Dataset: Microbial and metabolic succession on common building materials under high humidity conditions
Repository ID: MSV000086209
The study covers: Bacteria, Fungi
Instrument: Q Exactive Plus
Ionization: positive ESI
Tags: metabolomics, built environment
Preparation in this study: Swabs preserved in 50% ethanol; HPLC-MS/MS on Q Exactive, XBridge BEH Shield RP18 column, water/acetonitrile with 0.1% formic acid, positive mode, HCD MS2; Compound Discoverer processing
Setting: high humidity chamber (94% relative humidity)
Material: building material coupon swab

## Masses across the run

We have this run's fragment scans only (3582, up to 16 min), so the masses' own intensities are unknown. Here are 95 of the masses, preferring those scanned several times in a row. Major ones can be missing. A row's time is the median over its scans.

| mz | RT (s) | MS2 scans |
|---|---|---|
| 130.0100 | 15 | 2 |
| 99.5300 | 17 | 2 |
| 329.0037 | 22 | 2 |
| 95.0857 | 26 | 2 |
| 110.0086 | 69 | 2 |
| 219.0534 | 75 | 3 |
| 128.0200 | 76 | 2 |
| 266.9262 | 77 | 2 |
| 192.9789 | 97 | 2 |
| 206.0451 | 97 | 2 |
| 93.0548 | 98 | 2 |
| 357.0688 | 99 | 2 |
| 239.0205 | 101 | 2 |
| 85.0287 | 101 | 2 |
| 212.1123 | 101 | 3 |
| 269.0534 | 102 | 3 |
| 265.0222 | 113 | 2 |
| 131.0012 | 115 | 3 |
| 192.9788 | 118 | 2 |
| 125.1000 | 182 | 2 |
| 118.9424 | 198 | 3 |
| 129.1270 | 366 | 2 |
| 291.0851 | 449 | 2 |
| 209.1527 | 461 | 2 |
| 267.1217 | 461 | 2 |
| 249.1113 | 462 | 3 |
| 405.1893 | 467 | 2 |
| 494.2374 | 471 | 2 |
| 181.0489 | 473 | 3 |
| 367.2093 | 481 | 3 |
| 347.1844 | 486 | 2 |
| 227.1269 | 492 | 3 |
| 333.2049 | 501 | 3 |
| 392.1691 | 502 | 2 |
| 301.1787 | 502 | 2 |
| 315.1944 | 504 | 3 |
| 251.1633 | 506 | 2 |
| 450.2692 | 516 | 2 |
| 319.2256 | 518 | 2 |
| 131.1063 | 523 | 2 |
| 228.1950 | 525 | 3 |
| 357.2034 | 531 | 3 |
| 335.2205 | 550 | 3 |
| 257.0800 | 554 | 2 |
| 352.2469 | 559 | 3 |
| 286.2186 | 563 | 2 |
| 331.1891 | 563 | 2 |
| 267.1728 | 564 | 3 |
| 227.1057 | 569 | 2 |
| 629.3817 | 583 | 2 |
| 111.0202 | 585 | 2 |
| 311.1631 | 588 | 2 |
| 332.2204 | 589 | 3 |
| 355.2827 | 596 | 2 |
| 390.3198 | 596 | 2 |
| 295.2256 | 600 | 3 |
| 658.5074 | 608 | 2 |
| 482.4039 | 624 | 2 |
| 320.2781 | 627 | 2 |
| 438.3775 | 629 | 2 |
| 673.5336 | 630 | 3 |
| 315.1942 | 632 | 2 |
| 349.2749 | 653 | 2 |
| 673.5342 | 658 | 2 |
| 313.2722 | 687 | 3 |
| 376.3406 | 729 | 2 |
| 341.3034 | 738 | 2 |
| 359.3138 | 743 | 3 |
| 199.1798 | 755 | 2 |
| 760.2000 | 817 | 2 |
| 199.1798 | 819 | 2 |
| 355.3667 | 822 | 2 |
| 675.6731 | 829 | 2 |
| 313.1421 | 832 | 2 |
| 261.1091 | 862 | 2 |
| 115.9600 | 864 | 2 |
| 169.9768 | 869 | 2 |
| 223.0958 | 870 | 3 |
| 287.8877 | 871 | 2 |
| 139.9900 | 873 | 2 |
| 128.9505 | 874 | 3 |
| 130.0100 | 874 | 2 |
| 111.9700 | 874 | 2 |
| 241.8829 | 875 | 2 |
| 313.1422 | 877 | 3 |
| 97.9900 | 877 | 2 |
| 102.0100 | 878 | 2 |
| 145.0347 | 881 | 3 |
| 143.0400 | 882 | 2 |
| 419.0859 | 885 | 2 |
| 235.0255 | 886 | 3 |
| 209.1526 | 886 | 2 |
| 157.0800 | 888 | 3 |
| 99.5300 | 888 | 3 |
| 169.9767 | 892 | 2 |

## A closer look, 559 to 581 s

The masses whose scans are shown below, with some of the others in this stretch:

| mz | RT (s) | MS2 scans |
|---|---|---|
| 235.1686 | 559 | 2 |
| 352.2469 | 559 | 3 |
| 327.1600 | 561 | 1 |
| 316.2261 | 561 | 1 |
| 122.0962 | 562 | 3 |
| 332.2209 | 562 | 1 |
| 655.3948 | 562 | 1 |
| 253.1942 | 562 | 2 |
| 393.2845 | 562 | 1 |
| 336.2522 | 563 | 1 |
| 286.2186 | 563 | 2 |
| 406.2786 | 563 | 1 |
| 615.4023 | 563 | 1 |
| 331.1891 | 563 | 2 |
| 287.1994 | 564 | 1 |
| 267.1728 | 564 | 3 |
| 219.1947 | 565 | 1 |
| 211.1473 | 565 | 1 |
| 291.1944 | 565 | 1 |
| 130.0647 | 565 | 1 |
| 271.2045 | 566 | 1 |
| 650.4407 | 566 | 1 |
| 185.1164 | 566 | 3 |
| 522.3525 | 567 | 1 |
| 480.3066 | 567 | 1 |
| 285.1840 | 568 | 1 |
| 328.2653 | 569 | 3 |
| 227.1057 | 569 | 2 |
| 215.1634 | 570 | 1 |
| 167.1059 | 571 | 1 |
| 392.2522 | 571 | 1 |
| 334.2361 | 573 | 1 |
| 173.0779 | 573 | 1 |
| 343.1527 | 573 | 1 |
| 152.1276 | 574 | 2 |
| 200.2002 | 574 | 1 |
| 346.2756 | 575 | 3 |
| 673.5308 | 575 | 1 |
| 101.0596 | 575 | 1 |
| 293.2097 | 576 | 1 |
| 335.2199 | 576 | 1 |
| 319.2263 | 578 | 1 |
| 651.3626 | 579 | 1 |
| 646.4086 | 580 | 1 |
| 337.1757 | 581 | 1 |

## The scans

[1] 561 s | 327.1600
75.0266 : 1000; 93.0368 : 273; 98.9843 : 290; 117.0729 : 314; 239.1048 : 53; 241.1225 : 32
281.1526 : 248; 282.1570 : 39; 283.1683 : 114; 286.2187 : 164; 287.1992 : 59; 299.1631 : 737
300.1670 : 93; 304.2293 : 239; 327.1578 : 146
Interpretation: The ion is C20H23O4+. Some main peaks are unassigned, so the spectrum may be mixed.

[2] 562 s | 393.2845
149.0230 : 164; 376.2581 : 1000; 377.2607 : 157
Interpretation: Tentative composition C21H37N4O3+.
Chance of each structure for C21H33N3O3 [M+NH4]+:
- CC(C)(C)C(=O)Nc1cc(NC(=O)C(C)(C)C)cc(NC(=O)C(C)(C)C)c1 0.25
- not listed 0.75
Assigned peaks:
- 376.2581 = C21H34N3O3+ (loss of NH3)
- 149.0230 = C8H5O3+

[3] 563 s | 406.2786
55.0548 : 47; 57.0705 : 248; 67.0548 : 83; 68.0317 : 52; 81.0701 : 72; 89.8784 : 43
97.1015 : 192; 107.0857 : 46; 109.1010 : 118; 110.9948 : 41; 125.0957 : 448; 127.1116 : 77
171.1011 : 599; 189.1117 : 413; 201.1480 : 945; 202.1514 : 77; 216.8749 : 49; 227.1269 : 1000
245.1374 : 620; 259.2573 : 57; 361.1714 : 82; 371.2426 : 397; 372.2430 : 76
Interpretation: The ion is C20H40NO7+.
Assigned peaks:
- 371.2426 = C20H35O6+ (loss of H2O + NH3)
- 245.1374 = C12H21O5+
- 201.1480 = C11H21O3+
- 189.1117 = C9H17O4+
- 171.1011 = C9H15O3+
- 127.1116 = C8H15O+
- 125.0957 = C8H13O+
- 109.1010 = C8H13+
- 107.0857 = C8H11+
- 97.1015 = C7H13+
- 81.0701 = C6H9+
- 67.0548 = C5H7+
- 57.0705 = C4H9+
- 55.0548 = C4H7+

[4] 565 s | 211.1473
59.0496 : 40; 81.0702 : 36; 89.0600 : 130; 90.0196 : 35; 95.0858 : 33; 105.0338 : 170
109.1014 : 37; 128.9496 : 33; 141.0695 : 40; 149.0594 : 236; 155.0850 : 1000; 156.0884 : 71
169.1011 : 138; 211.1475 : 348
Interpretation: Tentative composition C16H19+.
Assigned peaks:
- 211.1475 = precursor
- 169.1011 = C13H13+ (loss of C3H6)
- 155.0850 = C12H11+ (loss of C4H8)

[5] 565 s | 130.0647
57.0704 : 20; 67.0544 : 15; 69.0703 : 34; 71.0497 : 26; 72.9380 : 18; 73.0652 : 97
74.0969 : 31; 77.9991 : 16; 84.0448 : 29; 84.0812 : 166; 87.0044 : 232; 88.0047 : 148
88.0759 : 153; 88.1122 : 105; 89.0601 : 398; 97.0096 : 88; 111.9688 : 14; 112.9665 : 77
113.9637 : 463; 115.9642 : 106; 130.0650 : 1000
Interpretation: Tentative composition C9H8N+. The call may need more than this one scan. Some main peaks are unassigned, so the spectrum may be mixed.

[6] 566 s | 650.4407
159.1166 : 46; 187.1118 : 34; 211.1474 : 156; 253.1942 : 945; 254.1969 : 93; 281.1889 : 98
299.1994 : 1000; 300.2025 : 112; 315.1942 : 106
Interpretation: Ion C40H60NO6+, likely [M+NH4]+ of C40H56O6; structure open.
Assigned peaks:
- 315.1942 = C20H27O3+
- 299.1994 = C20H27O2+
- 281.1889 = C20H25O+
- 253.1942 = C19H25+
- 211.1474 = C16H19+
- 159.1166 = C12H15+

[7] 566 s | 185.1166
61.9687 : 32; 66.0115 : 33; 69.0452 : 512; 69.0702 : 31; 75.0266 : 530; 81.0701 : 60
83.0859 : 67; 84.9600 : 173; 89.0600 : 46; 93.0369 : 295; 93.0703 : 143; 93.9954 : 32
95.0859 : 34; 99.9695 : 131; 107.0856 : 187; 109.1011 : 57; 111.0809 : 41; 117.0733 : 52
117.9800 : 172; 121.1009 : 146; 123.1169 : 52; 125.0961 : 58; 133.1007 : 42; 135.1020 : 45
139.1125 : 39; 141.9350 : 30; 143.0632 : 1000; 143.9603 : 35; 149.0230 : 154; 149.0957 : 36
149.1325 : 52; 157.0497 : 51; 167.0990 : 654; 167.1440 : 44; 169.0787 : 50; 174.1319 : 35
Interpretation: Neutral losses: CH2O2 + H2O to 121.1009. Small ions: 123.1169 C9H15+, 121.1009 C9H13+, 109.1011 C8H13+, 107.0856 C8H11+, 93.0703 C7H9+, 83.0859 C6H11+, 81.0701 C6H9+.

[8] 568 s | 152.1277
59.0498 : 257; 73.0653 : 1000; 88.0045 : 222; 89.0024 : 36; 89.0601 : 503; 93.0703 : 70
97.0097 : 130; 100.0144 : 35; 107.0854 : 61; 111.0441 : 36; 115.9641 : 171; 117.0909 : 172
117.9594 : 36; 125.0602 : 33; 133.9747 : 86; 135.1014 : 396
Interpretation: [M+NH4]+ of C6H14O3, probably 2-(2-Ethoxyethoxy)ethanol, CCOCCOCCO. Likely class: Organooxygen compounds.
Chance of each structure for C6H14O3 [M+NH4]+:
- 2-(2-Ethoxyethoxy)ethanol, CCOCCOCCO 0.76
- not listed 0.24
Assigned peaks:
- 135.1014 = C6H15O3+ (loss of NH3)
- 117.0909 = C6H13O2+ (loss of H2O + NH3)
- 89.0601 = C4H9O2+
- 73.0653 = C4H9O+ (*CCOCC)
- 59.0498 = C3H7O+

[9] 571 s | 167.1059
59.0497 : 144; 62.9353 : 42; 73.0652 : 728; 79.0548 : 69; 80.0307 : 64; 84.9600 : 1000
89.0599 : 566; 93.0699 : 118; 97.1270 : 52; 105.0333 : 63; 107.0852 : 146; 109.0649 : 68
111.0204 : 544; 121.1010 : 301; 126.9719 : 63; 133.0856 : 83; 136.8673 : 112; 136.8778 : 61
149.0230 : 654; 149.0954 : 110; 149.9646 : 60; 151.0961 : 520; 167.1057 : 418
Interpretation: Tentative composition C10H15O2+. Some main peaks are unassigned, so the spectrum may be mixed.

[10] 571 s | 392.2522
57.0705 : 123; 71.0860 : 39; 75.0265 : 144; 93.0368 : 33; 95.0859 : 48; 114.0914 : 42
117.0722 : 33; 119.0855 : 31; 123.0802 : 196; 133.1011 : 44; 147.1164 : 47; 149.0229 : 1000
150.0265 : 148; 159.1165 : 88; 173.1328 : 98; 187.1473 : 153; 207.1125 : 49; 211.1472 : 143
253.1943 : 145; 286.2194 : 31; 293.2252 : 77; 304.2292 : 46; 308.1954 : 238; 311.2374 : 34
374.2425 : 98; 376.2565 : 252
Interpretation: Tentative composition C21H34N3O4+.
Assigned peaks:
- 374.2425 = C21H32N3O3+ (loss of H2O)
- 308.1954 = C16H26N3O3+ (loss of C5H8O)
- 253.1943 = C19H25+
- 211.1472 = C16H19+
- 207.1125 = C11H15N2O2+
- 187.1473 = C14H19+
- 173.1328 = C13H17+
- 159.1165 = C12H15+
- 149.0229 = C8H5O3+
- 147.1164 = C11H15+
- 133.1011 = C10H13+
- 123.0802 = C8H11O+
- 114.0914 = C6H12NO+
- 95.0859 = C7H11+
- 57.0705 = C4H9+

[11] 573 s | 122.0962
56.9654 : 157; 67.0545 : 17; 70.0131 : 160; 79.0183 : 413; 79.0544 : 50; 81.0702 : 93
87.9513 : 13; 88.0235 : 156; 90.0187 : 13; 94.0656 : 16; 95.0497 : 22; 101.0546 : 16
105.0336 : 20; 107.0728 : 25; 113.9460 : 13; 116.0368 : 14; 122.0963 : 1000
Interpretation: The ion is C8H12N+. A better scan would help confirm this.

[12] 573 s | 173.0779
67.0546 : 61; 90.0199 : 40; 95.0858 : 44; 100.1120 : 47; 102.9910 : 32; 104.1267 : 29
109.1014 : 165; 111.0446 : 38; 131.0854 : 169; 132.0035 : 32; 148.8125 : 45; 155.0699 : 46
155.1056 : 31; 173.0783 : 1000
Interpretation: Tentative composition C6H14NaO4+. A better scan would help confirm this.

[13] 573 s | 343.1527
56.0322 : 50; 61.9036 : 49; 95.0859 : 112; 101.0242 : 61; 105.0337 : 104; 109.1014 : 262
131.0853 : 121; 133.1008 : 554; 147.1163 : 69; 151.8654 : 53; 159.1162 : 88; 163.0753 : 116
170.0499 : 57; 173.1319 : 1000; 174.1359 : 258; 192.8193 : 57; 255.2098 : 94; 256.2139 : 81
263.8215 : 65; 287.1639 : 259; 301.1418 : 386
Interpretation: Tentative composition C20H23O5+.
Assigned peaks:
- 301.1418 = C18H21O4+ (loss of C2H2O)
- 287.1639 = C18H23O3+ (loss of C2O2)
- 173.1319 = C13H17+
- 163.0753 = C10H11O2+
- 159.1162 = C12H15+
- 147.1163 = C11H15+
- 133.1008 = C10H13+
- 131.0853 = C10H11+
- 109.1014 = C8H13+
- 105.0337 = C7H5O+
- 101.0242 = C4H5O3+
- 95.0859 = C7H11+

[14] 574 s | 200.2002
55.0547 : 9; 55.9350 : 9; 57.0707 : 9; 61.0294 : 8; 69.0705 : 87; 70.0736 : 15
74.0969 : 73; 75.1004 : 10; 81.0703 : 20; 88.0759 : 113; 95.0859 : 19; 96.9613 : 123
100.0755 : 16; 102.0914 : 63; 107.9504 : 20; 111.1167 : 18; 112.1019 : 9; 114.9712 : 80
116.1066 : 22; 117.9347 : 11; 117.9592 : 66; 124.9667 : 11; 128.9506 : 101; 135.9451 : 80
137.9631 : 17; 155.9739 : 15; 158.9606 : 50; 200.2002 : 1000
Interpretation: Ion C12H26NO+, likely [M+H]+ of C12H25NO; structure open.

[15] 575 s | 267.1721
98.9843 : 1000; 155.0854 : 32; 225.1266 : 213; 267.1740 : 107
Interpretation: Tentative composition C19H23O+. A better scan would help confirm this. Some main peaks are unassigned, so the spectrum may be mixed.

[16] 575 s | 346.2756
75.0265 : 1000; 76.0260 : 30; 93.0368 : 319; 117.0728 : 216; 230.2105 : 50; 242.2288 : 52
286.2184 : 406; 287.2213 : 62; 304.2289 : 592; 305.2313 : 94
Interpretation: Ranked ion formulas (unconfirmed): C19H40NO2S+, score 0.16. Neutral losses: C3H6 to 304.2289.

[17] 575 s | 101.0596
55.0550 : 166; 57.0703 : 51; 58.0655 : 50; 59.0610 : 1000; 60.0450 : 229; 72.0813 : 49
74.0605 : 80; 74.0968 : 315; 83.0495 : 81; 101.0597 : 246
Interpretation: The ion is C5H9O2+. Some main peaks are unassigned, so the spectrum may be mixed.

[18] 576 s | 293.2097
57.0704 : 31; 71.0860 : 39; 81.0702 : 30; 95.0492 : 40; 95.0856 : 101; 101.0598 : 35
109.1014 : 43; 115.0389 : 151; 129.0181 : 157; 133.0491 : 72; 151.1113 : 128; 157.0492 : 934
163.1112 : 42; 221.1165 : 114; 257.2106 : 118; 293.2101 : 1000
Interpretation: Tentative composition C18H29O3+. A better scan would help confirm this.

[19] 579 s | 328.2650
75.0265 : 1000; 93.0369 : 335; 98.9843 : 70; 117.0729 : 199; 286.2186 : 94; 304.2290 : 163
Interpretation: Ranked ion formulas (unconfirmed): C19H38NOS+, score 0.17.

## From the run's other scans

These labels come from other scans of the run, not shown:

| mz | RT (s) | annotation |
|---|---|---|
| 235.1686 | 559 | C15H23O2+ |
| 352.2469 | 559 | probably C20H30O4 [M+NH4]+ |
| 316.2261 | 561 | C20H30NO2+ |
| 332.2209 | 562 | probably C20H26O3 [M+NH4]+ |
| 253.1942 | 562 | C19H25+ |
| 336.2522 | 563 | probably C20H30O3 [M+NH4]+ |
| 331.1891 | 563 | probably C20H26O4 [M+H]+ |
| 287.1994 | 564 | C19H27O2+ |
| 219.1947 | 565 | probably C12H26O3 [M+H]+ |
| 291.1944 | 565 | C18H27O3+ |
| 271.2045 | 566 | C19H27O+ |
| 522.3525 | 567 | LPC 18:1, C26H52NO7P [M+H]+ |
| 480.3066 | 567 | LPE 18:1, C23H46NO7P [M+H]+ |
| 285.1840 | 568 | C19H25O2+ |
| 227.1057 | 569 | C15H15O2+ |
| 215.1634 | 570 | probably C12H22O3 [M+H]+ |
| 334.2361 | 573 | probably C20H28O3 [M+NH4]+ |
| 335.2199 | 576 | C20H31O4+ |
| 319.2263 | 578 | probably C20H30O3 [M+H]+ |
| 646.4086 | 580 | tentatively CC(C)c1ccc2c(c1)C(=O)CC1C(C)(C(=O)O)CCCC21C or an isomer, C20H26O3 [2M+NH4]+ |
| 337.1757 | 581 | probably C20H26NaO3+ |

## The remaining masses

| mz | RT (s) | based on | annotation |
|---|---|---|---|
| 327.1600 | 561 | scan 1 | probably C20H23O4+ (the spectrum may be mixed) |
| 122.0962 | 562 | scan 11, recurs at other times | probably C8H12N+ (perhaps background, or a peak's tail) |
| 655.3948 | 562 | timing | probably [M+Na]+ of the molecule that gives 650.4407 (C40H56O6) |
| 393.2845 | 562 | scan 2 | tentatively C21H37N4O3+ |
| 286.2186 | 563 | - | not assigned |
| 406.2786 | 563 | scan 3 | C20H40NO7+ |
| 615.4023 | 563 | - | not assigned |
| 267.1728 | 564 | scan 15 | tentatively C19H23O+ (the spectrum may be mixed) |
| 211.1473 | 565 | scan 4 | tentatively C16H19+ |
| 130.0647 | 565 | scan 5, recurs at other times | tentatively C9H8N+ (the spectrum may be mixed) (perhaps background, or a peak's tail) |
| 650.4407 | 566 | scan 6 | probably C40H56O6 [M+NH4]+ |
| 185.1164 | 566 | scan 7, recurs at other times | not assigned (perhaps background, or a peak's tail) |
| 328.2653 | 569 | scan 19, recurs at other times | not assigned (perhaps background, or a peak's tail) |
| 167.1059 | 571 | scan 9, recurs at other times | tentatively C10H15O2+ (the spectrum may be mixed) (perhaps background, or a peak's tail) |
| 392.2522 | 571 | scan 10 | tentatively C21H34N3O4+ |
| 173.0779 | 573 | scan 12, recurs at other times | tentatively C6H14NaO4+ (perhaps background, or a peak's tail) |
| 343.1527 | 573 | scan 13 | tentatively C20H23O5+ |
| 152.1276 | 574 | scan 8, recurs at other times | likely 2-(2-Ethoxyethoxy)ethanol, C6H14O3 [M+NH4]+, usually a lab contaminant (perhaps background, or a peak's tail) |
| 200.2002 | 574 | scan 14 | probably C12H25NO [M+H]+ |
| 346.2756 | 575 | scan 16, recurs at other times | not assigned (perhaps background, or a peak's tail) |
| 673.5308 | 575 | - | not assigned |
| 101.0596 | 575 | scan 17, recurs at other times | probably C5H9O2+ (the spectrum may be mixed) (perhaps background, or a peak's tail) |
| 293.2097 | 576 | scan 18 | tentatively C18H29O3+ |
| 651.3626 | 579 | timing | probably [2M+Na]+ of the molecule that gives 646.4086 (tentatively CC(C)c1ccc2c(c1)C(=O)CC1C(C)(C(=O)O)CCCC21C or an isomer) |

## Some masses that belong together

- At 566 s, 2 masses probably come from one molecule, C40H56O6: 650.4407 [M+NH4]+ and 655.3948 [M+Na]+.
- At 580 s, 2 masses probably come from one molecule, tentatively CC(C)c1ccc2c(c1)C(=O)CC1C(C)(C(=O)O)CCCC21C or an isomer (C20H26O3): 646.4086 [2M+NH4]+ and 651.3626 [2M+Na]+.